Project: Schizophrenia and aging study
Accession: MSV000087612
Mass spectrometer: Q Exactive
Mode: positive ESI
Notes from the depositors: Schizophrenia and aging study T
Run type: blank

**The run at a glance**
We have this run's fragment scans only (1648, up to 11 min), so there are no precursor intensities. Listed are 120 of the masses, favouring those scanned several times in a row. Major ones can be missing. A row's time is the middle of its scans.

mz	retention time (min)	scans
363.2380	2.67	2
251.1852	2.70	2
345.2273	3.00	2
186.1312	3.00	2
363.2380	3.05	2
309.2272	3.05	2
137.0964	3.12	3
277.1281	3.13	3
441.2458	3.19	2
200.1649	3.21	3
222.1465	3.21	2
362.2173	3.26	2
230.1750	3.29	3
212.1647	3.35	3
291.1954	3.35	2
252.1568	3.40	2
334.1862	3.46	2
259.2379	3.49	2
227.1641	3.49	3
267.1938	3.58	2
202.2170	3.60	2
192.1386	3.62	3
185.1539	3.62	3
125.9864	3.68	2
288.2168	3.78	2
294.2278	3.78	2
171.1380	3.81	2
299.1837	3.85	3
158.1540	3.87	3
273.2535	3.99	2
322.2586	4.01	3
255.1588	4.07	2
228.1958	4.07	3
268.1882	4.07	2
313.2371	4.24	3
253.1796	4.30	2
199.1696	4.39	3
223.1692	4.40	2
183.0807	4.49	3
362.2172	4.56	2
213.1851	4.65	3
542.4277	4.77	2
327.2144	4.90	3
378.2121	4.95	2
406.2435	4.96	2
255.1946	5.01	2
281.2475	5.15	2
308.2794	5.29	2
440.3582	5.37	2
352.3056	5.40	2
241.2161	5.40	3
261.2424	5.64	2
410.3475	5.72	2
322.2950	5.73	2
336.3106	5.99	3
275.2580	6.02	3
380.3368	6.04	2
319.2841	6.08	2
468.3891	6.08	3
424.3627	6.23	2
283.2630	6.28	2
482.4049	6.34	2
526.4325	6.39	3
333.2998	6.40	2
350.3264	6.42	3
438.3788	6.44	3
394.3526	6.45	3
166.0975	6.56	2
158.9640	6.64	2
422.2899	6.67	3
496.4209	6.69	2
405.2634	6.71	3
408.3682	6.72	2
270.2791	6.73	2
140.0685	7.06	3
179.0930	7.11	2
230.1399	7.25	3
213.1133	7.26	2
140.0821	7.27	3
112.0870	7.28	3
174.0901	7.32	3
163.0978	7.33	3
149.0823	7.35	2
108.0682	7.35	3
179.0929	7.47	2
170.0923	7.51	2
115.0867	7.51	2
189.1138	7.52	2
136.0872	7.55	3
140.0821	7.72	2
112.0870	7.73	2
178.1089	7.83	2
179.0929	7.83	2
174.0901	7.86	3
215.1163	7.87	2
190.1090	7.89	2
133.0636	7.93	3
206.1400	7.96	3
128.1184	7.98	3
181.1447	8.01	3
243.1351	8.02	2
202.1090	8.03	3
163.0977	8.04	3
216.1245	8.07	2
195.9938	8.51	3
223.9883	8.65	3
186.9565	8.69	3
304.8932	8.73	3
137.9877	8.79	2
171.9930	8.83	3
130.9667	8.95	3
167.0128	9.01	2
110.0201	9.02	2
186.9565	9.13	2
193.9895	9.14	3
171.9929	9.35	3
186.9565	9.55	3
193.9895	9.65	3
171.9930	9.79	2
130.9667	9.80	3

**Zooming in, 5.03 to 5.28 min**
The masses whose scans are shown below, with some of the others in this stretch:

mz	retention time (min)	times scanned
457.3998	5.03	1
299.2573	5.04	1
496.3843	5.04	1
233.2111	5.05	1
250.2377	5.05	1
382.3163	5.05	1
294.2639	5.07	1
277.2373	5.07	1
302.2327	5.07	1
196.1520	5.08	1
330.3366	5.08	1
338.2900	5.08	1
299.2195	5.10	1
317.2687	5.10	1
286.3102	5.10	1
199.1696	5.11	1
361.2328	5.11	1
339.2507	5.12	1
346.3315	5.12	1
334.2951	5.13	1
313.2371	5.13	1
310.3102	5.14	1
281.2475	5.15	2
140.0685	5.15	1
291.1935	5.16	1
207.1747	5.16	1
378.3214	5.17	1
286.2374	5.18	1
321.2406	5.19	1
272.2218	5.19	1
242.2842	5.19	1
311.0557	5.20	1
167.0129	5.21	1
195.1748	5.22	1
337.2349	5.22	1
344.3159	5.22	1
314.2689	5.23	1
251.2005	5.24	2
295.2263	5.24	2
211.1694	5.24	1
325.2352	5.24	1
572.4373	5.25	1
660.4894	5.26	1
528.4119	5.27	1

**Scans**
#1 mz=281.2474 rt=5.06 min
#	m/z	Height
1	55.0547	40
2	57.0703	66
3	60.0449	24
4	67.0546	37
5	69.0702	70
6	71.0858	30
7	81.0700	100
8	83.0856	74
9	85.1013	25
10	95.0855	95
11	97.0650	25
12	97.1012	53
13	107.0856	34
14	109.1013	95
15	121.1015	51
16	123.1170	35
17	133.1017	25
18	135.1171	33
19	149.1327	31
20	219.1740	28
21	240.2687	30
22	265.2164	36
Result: Composition C18H33O2+; not identified further.
Fragment ions: 55.0547: C4H7+; 57.0703: C4H9+; 67.0546: C5H7+; 69.0702: C5H9+; 71.0858: C5H11+; 81.0700: C6H9+; 83.0856: C6H11+; 85.1013: C6H13+; 95.0855: C7H11+; 97.0650: C6H9O+; 97.1012: C7H13+; 107.0856: C8H11+; 109.1013: C8H13+; 121.1015: C9H13+; 123.1170: C9H15+; 133.1017: C10H13+; 135.1171: C10H15+; 149.1327: C11H17+; 219.1740: C15H23O+; 265.2164: C17H29O2+ loss of CH4

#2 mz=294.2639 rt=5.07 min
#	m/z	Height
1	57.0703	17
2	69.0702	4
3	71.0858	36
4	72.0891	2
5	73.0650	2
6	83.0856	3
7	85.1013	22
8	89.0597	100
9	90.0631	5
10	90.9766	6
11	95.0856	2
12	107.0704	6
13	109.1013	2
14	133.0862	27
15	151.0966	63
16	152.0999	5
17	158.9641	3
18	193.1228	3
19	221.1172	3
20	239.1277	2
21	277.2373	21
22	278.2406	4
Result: Likely formula C15H32O4 ([M+NH4]+, ion C15H36NO4+). Class: Organooxygen compounds.
Structure candidates for C15H32O4 [M+NH4]+, most likely first: 2-[2-(2-nonoxyethoxy)ethoxy]ethanol, CCCCCCCCCOCCOCCOCCO: 0.49; 2-[2-[2-(7-methyloctoxy)ethoxy]ethoxy]ethanol, CC(C)CCCCCCOCCOCCOCCO: 0.04; 2-[2-[2-(6-methyloctoxy)ethoxy]ethoxy]ethanol, CCC(C)CCCCCOCCOCCOCCO: 0.04; other: 0.43
Fragment ions: 57.0703: C4H9+; 69.0702: C5H9+; 71.0858: C5H11+; 85.1013: C6H13+; 107.0704: C4H11O3+; 151.0966: C6H15O4+; 277.2373: C15H33O4+ loss of NH3

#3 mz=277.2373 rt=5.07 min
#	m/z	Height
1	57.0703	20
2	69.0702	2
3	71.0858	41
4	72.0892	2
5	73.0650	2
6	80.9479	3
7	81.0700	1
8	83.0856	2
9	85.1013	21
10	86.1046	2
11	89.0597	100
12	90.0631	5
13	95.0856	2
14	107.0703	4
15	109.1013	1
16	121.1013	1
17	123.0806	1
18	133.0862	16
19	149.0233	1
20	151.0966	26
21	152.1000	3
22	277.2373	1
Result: Comes out with scan 2, and the two masses fit one molecule, C15H32O4, as [M+NH4]+ there and [M+H]+ here. [M+H]+ of C15H32O4; best candidate, uncertain: 2-[2-(2-nonoxyethoxy)ethoxy]ethanol, CCCCCCCCCOCCOCCOCCO. Class: Organooxygen compounds.
Structure candidates for C15H32O4 [M+H]+, most likely first: 2-[2-(2-nonoxyethoxy)ethoxy]ethanol, CCCCCCCCCOCCOCCOCCO: 0.64; other: 0.36
Fragment ions: 57.0703: C4H9+; 71.0858: C5H11+; 85.1013: C6H13+; 107.0703: C4H11O3+; 151.0966: C6H15O4+; 277.2373: precursor

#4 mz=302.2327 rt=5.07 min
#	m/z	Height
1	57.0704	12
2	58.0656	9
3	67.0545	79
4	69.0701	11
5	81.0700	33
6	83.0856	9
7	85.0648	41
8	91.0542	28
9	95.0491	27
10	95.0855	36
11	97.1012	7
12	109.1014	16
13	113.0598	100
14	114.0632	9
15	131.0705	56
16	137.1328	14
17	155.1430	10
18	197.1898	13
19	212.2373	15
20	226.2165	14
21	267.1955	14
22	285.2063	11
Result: Composition C16H32NO4+; not identified further.
Fragment ions: 57.0704: C4H9+; 67.0545: C5H7+; 69.0701: C5H9+; 81.0700: C6H9+; 83.0856: C6H11+; 85.0648: C5H9O+; 91.0542: C7H7+; 95.0491: C6H7O+; 95.0855: C7H11+; 97.1012: C7H13+; 109.1014: C8H13+; 113.0598: C6H9O2+; 131.0705: C6H11O3+; 137.1328: C10H17+; 155.1430: C10H19O+; 197.1898: C13H25O+; 212.2373: C14H30N+ loss of C2H2O4; 226.2165: C14H28NO+ loss of C2H4O3; 267.1955: C16H27O3+ loss of H2O + NH3; 285.2063: C16H29O4+ loss of NH3

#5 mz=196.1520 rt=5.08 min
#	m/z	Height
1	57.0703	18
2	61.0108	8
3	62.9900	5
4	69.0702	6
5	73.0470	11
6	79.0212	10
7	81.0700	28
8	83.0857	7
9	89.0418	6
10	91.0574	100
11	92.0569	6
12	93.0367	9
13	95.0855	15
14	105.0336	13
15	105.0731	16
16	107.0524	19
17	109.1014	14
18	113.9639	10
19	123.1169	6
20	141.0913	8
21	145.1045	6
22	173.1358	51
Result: No confident formula. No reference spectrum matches.

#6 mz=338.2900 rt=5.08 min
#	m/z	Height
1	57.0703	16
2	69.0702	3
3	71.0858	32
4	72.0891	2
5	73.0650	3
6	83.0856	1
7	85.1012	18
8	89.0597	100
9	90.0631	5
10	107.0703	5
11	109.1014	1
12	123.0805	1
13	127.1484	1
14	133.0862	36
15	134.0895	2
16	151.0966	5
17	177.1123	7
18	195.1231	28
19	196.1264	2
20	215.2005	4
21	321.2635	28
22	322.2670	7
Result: Likely formula C17H36O5 ([M+NH4]+, ion C17H40NO5+). Class: Organooxygen compounds.
Structure candidates for C17H36O5 [M+NH4]+, most likely first: 2-[2-[2-(2-nonoxyethoxy)ethoxy]ethoxy]ethanol, CCCCCCCCCOCCOCCOCCOCCO: 0.29; 2-[2-[2-[2-(7-methyloctoxy)ethoxy]ethoxy]ethoxy]ethanol, CC(C)CCCCCCOCCOCCOCCOCCO: 0.18; 2-[2-[2-[2-(6-methyloctoxy)ethoxy]ethoxy]ethoxy]ethanol, CCC(C)CCCCCOCCOCCOCCOCCO: 0.09; other: 0.44
Fragment ions: 57.0703: C4H9+; 71.0858: C5H11+; 85.1012: C6H13+; 107.0703: C4H11O3+; 151.0966: C6H15O4+; 195.1231: C8H19O5+; 321.2635: C17H37O5+ loss of NH3

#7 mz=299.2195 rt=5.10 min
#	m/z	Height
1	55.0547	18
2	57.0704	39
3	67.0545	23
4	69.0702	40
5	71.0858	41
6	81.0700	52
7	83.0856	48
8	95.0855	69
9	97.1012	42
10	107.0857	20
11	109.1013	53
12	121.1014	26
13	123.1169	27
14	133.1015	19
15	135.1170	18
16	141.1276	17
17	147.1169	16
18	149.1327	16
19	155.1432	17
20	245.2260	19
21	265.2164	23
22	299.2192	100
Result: Appears at about the same time as scan 3, and the two masses fit one molecule, C15H32O4, as [M+H]+ there and [M+Na]+ here. So this ion is probably C15H32NaO4+.
Fragment ions: 55.0547: C4H7+; 57.0704: C4H9+; 67.0545: C5H7+; 69.0702: C5H9+; 71.0858: C5H11+; 81.0700: C6H9+; 83.0856: C6H11+; 95.0855: C7H11+; 97.1012: C7H13+; 107.0857: C8H11+; 109.1013: C8H13+; 121.1014: C9H13+; 123.1169: C9H15+; 133.1015: C10H13+; 135.1170: C10H15+; 141.1276: C9H17O+; 147.1169: C11H15+; 149.1327: C11H17+; 155.1432: C10H19O+; 299.2192: precursor

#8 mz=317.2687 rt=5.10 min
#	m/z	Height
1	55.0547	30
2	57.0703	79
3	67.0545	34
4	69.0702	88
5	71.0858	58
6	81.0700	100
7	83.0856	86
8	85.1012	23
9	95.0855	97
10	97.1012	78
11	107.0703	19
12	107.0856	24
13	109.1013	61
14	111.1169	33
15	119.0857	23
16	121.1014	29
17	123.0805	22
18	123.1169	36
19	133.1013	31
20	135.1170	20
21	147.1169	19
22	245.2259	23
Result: Tentative: 9,10-Dihydroxystearic acid (C18H36O4, [M+H]+), CCCCCCCCC(O)C(O)CCCCCCCC(=O)O, or a close isomer. Chain, branch and double-bond positions are not determined. Compound class: Lipids and lipid-like molecules / Fatty Acyls.
Fragment ions: 55.0547: C4H7+; 57.0703: C4H9+; 67.0545: C5H7+; 69.0702: C5H9+; 71.0858: C5H11+; 81.0700: C6H9+; 83.0856: C6H11+; 95.0855: C7H11+; 97.1012: C7H13+; 109.1013: C8H13+

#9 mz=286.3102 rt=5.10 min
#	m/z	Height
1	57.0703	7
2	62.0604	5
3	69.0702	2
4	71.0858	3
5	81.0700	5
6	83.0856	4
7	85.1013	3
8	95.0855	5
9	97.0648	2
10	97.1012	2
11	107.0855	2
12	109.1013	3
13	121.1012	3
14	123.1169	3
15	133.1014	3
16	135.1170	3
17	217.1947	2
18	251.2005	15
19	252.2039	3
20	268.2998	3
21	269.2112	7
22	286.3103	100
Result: Composition C18H40NO+; not identified further. A better scan would help confirm this.

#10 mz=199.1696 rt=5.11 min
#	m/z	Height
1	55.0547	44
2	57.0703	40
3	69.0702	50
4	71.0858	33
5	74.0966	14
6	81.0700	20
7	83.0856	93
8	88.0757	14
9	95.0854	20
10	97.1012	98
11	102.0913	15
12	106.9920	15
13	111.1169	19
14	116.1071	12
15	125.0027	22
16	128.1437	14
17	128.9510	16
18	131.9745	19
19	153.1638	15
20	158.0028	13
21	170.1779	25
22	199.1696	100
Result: Composition C12H23O2+; not identified further.
Fragment ions: 55.0547: C4H7+; 57.0703: C4H9+; 69.0702: C5H9+; 71.0858: C5H11+; 81.0700: C6H9+; 83.0856: C6H11+; 95.0854: C7H11+; 97.1012: C7H13+; 111.1169: C8H15+ loss of C4H8O2; 153.1638: C11H21+ loss of CH2O2; 199.1696: precursor

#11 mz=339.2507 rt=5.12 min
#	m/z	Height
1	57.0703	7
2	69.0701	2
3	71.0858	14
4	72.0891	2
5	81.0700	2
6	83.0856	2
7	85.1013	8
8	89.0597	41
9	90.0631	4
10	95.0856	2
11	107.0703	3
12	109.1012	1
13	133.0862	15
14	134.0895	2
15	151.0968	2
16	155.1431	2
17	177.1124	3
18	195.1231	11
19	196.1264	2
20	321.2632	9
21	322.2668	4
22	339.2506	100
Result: Elutes with scan 8, and the two masses fit one molecule, C18H36O4, as [M+H]+ there and [M+Na]+ here. That would make the ion C18H36NaO4+.
Fragment ions: 57.0703: C4H9+; 69.0701: C5H9+; 71.0858: C5H11+; 81.0700: C6H9+; 83.0856: C6H11+; 85.1013: C6H13+; 95.0856: C7H11+; 107.0703: C4H11O3+; 151.0968: C6H15O4+; 155.1431: C10H19O+; 339.2506: precursor

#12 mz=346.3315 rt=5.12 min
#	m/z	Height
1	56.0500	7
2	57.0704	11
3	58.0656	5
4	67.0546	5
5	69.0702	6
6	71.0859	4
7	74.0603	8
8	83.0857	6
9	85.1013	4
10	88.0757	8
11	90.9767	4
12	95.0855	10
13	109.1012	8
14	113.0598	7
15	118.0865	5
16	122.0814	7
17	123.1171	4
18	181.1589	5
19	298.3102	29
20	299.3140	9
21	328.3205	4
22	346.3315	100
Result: Composition C20H44NO3+; not identified further.
Fragment ions: 56.0500: C3H6N+; 57.0704: C4H9+; 58.0656: C3H8N+; 67.0546: C5H7+; 69.0702: C5H9+; 71.0859: C5H11+; 74.0603: C3H8NO+; 83.0857: C6H11+; 85.1013: C6H13+; 88.0757: C4H10NO+; 95.0855: C7H11+; 109.1012: C8H13+; 113.0598: C6H9O2+; 118.0865: C5H12NO2+; 122.0814: C4H12NO3+; 123.1171: C9H15+; 181.1589: C12H21O+; 298.3102: C19H40NO+ loss of CH4O2; 328.3205: C20H42NO2+ loss of H2O; 346.3315: precursor

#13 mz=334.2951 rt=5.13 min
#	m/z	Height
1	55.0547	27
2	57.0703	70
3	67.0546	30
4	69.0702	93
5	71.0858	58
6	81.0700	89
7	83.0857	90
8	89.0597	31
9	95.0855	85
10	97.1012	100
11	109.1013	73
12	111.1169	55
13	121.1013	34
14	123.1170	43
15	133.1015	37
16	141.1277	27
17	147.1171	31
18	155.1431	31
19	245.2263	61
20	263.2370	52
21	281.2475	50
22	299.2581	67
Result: Comes out with scan 8, and together they fit one molecule, C18H36O4, as [M+H]+ there and [M+NH4]+ here. Level 3: C18H36O4 | [M+NH4]+ | 9,10-Dihydroxystearic acid or isomer | CCCCCCCCC(O)C(O)CCCCCCCC(=O)O Shorthand FA 18:0;O2. Chain, branch and double-bond positions are not determined. Compound class: Lipids and lipid-like molecules > Fatty Acyls.
Fragment ions: 55.0547: C4H7+; 57.0703: C4H9+; 67.0546: C5H7+; 69.0702: C5H9+; 71.0858: C5H11+; 81.0700: C6H9+; 83.0857: C6H11+; 95.0855: C7H11+; 97.1012: C7H13+; 109.1013: C8H13+; 245.2263: C18H29+; 263.2370: C18H31O+; 281.2475: C18H33O2+ loss of 2 H2O + NH3; 299.2581: C18H35O3+ loss of H2O + NH3

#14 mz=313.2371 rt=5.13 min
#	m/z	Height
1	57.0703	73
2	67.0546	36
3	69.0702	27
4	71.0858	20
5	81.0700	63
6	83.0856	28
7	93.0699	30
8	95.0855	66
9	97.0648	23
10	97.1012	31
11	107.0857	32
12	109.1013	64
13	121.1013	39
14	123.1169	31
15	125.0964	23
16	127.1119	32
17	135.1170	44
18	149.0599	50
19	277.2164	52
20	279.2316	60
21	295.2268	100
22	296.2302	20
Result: Level 3: related to FA 18:2;O, with +O (+15.9949 Da). Ion C18H33O4+, neutral C18H32O4. Treat the relationship as a lead only.
Fragment ions: 57.0703: C4H9+; 67.0546: C5H7+; 69.0702: C5H9+; 71.0858: C5H11+; 81.0700: C6H9+; 83.0856: C6H11+; 93.0699: C7H9+; 95.0855: C7H11+; 97.0648: C6H9O+; 97.1012: C7H13+; 107.0857: C8H11+; 109.1013: C8H13+; 121.1013: C9H13+; 123.1169: C9H15+; 125.0964: C8H13O+; 127.1119: C8H15O+; 135.1170: C10H15+; 277.2164: C18H29O2+ loss of 2 H2O; 295.2268: C18H31O3+ loss of H2O

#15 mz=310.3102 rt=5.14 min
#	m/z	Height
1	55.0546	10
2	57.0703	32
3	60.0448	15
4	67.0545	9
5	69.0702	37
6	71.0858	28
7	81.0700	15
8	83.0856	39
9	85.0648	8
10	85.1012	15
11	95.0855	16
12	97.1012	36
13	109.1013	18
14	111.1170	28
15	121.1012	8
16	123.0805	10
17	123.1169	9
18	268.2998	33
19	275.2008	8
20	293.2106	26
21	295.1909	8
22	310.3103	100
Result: Ion formula probably C20H40NO+.
Fragment ions: 55.0546: C4H7+; 57.0703: C4H9+; 60.0448: C2H6NO+; 67.0545: C5H7+; 69.0702: C5H9+; 71.0858: C5H11+; 81.0700: C6H9+; 83.0856: C6H11+; 85.0648: C5H9O+; 85.1012: C6H13+; 95.0855: C7H11+; 97.1012: C7H13+; 109.1013: C8H13+; 111.1170: C8H15+; 121.1012: C9H13+; 123.0805: C8H11O+; 123.1169: C9H15+; 268.2998: C18H38N+ loss of C2H2O; 310.3103: precursor

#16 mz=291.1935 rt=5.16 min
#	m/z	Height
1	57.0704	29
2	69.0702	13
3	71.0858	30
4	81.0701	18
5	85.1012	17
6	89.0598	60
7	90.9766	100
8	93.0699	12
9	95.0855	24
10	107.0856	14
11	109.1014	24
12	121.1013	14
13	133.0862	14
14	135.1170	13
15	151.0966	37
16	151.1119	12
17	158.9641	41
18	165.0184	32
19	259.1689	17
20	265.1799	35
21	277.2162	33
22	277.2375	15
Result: Small ions: 151.1119 C10H15O+, 151.0966 C6H15O4+, 135.1170 C10H15+, 133.0862 C6H13O3+, 121.1013 C9H13+, 109.1014 C8H13+, 107.0856 C8H11+, 95.0855 C7H11+, 93.0699 C7H9+, 89.0598 C4H9O2+, 85.1012 C6H13+, 81.0701 C6H9+, 71.0858 C5H11+, 69.0702 C5H9+, 57.0704 C4H9+. Commonly read as 89.0598 (polyethylene glycol unit), though other structures fit. No confident formula. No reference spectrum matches.

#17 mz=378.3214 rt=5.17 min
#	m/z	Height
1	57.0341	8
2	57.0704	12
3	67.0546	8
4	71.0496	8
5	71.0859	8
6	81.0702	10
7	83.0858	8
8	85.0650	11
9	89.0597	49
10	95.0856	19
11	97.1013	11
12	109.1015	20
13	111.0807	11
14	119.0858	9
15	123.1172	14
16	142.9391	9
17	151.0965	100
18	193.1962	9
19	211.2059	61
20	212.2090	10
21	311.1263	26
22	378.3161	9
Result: Likely formula C20H40O5 ([M+NH4]+, ion C20H44NO5+).
Fragment ions: 57.0341: C3H5O+; 57.0704: C4H9+; 67.0546: C5H7+; 71.0496: C4H7O+; 71.0859: C5H11+; 81.0702: C6H9+; 83.0858: C6H11+; 85.0650: C5H9O+; 95.0856: C7H11+; 97.1013: C7H13+; 109.1015: C8H13+; 111.0807: C7H11O+; 119.0858: C9H11+; 123.1172: C9H15+; 151.0965: C6H15O4+; 193.1962: C14H25+

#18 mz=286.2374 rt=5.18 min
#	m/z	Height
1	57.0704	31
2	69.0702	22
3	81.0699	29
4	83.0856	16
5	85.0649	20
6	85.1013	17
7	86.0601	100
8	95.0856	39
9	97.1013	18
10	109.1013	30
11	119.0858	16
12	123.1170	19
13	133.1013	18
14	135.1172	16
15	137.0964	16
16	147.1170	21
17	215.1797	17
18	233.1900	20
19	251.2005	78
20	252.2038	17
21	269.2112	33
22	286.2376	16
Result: Composition C16H32NO3+; not identified further.
Fragment ions: 57.0704: C4H9+; 69.0702: C5H9+; 81.0699: C6H9+; 83.0856: C6H11+; 85.0649: C5H9O+; 85.1013: C6H13+; 95.0856: C7H11+; 97.1013: C7H13+; 109.1013: C8H13+; 119.0858: C9H11+; 123.1170: C9H15+; 133.1013: C10H13+; 135.1172: C10H15+; 137.0964: C9H13O+; 147.1170: C11H15+; 215.1797: C16H23+; 233.1900: C16H25O+ loss of 2 H2O + NH3; 251.2005: C16H27O2+ loss of H2O + NH3; 269.2112: C16H29O3+ loss of NH3; 286.2376: precursor

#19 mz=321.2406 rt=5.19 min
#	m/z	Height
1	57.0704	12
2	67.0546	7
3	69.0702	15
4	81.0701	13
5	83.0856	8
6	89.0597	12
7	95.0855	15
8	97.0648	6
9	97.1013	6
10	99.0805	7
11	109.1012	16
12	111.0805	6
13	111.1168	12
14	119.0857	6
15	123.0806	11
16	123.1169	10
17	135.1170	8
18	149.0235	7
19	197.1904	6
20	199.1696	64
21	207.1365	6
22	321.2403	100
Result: Likely formula C18H34O3 ([M+Na]+, ion C18H34NaO3+).
Fragment ions: 57.0704: C4H9+; 67.0546: C5H7+; 69.0702: C5H9+; 81.0701: C6H9+; 83.0856: C6H11+; 95.0855: C7H11+; 97.0648: C6H9O+; 97.1013: C7H13+; 99.0805: C6H11O+; 109.1012: C8H13+; 111.0805: C7H11O+; 111.1168: C8H15+; 119.0857: C9H11+; 123.0806: C8H11O+; 123.1169: C9H15+; 135.1170: C10H15+; 197.1904: C13H25O+; 199.1696: C12H23O2+; 207.1365: C11H20NaO2+; 321.2403: precursor

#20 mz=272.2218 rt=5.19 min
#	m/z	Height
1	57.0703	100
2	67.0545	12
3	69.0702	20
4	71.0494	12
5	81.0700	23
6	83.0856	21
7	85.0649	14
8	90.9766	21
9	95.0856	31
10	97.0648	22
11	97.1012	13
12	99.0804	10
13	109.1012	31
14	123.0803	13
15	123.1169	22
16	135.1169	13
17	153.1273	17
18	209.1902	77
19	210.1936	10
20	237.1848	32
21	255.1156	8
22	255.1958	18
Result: Composition C15H30NO3+; not identified further.
Fragment ions: 57.0703: C4H9+; 67.0545: C5H7+; 69.0702: C5H9+; 71.0494: C4H7O+; 81.0700: C6H9+; 83.0856: C6H11+; 85.0649: C5H9O+; 95.0856: C7H11+; 97.0648: C6H9O+; 97.1012: C7H13+; 99.0804: C6H11O+; 109.1012: C8H13+; 123.0803: C8H11O+; 123.1169: C9H15+; 135.1169: C10H15+; 153.1273: C10H17O+; 209.1902: C14H25O+ loss of CH5NO2; 237.1848: C15H25O2+ loss of H2O + NH3; 255.1958: C15H27O3+ loss of NH3

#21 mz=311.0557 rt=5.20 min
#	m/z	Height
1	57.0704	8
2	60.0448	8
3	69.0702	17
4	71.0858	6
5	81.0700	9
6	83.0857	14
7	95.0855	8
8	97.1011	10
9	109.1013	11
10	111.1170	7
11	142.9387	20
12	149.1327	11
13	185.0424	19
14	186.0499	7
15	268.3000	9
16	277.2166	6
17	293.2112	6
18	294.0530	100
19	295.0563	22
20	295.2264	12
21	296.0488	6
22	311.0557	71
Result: Ion formula probably C12H16NaO6S+.
Structure candidates for C12H16O6S [M+Na]+, most likely first: OCC1OC(Sc2ccc(O)cc2)C(O)C(O)C1O: 0.41; other: 0.59
Fragment ions: 57.0704: C4H9+; 69.0702: C5H9+; 71.0858: C5H11+; 81.0700: C6H9+; 83.0857: C6H11+; 95.0855: C7H11+; 97.1011: C7H13+; 109.1013: C8H13+; 111.1170: C8H15+; 185.0424: C6H10NaO5+; 294.0530: C12H15NaO5S+•; 311.0557: precursor

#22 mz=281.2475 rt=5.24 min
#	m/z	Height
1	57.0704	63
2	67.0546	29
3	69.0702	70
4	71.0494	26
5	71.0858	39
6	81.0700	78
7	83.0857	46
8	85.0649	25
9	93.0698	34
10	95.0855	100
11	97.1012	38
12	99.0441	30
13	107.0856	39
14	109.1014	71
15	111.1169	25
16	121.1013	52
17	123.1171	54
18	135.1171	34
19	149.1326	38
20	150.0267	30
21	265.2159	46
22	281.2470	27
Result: Elutes with scan 8, and together they fit one molecule, C18H36O4, as [M+H]+ there and [M+H-2H2O]+ here. The ion is then C18H33O2+.
Fragment ions: 57.0704: C4H9+; 67.0546: C5H7+; 69.0702: C5H9+; 71.0494: C4H7O+; 71.0858: C5H11+; 81.0700: C6H9+; 83.0857: C6H11+; 85.0649: C5H9O+; 93.0698: C7H9+; 95.0855: C7H11+; 97.1012: C7H13+; 99.0441: C5H7O2+; 107.0856: C8H11+; 109.1014: C8H13+; 111.1169: C8H15+; 121.1013: C9H13+; 123.1171: C9H15+; 135.1171: C10H15+; 149.1326: C11H17+; 265.2159: C17H29O2+ loss of CH4; 281.2470: precursor

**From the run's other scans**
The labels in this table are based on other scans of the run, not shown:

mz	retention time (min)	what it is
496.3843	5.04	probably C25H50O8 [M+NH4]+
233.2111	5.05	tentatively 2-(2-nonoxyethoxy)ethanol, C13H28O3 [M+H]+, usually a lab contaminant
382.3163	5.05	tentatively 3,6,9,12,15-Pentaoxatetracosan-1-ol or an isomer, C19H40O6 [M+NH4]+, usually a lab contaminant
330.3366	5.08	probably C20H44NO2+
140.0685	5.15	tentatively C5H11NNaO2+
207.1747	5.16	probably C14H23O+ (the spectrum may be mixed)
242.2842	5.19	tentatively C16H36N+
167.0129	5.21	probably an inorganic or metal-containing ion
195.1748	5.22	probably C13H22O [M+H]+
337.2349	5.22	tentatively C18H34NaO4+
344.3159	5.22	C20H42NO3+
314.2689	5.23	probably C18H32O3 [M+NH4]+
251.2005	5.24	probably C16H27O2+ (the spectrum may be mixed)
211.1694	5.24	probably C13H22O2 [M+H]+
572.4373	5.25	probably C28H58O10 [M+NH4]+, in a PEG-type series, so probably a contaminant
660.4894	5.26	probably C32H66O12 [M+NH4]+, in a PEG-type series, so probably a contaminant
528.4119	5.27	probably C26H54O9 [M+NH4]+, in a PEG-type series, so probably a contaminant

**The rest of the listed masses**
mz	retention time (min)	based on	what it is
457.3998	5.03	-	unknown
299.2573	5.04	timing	probably [M+H-H2O]+ of the molecule that gives 317.2687 (tentatively 9,10-Dihydroxystearic acid or an isomer)
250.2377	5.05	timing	probably [M+NH4]+ of the molecule that gives 233.2111 (tentatively 2-(2-nonoxyethoxy)ethanol), usually a lab contaminant
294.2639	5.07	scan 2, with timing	probably [M+NH4]+ of the molecule that gives 277.2373 (tentatively 2-[2-(2-nonoxyethoxy)ethoxy]ethanol), usually a lab contaminant
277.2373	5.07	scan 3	tentatively 2-[2-(2-nonoxyethoxy)ethoxy]ethanol, C15H32O4 [M+H]+, usually a lab contaminant
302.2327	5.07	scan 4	C16H32NO4+
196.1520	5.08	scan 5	unknown
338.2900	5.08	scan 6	probably C17H36O5 [M+NH4]+, in a PEG-type series, so probably a contaminant
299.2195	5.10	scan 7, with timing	probably [M+Na]+ of the molecule that gives 277.2373 (tentatively 2-[2-(2-nonoxyethoxy)ethoxy]ethanol), usually a lab contaminant
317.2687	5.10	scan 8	tentatively 9,10-Dihydroxystearic acid or an isomer, C18H36O4 [M+H]+
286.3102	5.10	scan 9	probably C18H40NO+
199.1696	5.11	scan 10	C12H23O2+
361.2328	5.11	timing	probably [M+2Na-H]+ of the molecule that gives 317.2687 (tentatively 9,10-Dihydroxystearic acid or an isomer)
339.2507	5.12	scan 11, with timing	probably [M+Na]+ of the molecule that gives 317.2687 (tentatively 9,10-Dihydroxystearic acid or an isomer)
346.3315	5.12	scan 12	C20H44NO3+
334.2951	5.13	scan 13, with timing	probably [M+NH4]+ of the molecule that gives 317.2687 (tentatively 9,10-Dihydroxystearic acid or an isomer)
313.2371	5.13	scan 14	C18H33O4+
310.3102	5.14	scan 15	tentatively C20H40NO+
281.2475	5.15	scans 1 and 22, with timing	probably [M+H-2H2O]+ of the molecule that gives 317.2687 (tentatively 9,10-Dihydroxystearic acid or an isomer)
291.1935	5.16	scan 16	unknown
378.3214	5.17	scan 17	probably C20H40O5 [M+NH4]+
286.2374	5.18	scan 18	C16H32NO3+
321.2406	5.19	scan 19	probably C18H34O3 [M+Na]+
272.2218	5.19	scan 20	C15H30NO3+
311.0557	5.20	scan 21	tentatively C12H16NaO6S+
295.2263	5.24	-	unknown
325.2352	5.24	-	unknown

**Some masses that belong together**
- At 5.05 min, 2 masses probably come from one molecule, tentatively 2-(2-nonoxyethoxy)ethanol (C13H28O3), usually a lab contaminant: 233.2111 [M+H]+ and 250.2377 [M+NH4]+.
- At 5.07 min, 3 masses probably come from one molecule, tentatively 2-[2-(2-nonoxyethoxy)ethoxy]ethanol (C15H32O4), usually a lab contaminant: 277.2373 [M+H]+, 299.2195 [M+Na]+ and 294.2639 [M+NH4]+.
- At 5.10 min, 6 masses probably come from one molecule, tentatively 9,10-Dihydroxystearic acid or an isomer (C18H36O4): 317.2687 [M+H]+, 339.2507 [M+Na]+, 334.2951 [M+NH4]+, 299.2573 [M+H-H2O]+, 281.2475 [M+H-2H2O]+ and 361.2328 [M+2Na-H]+.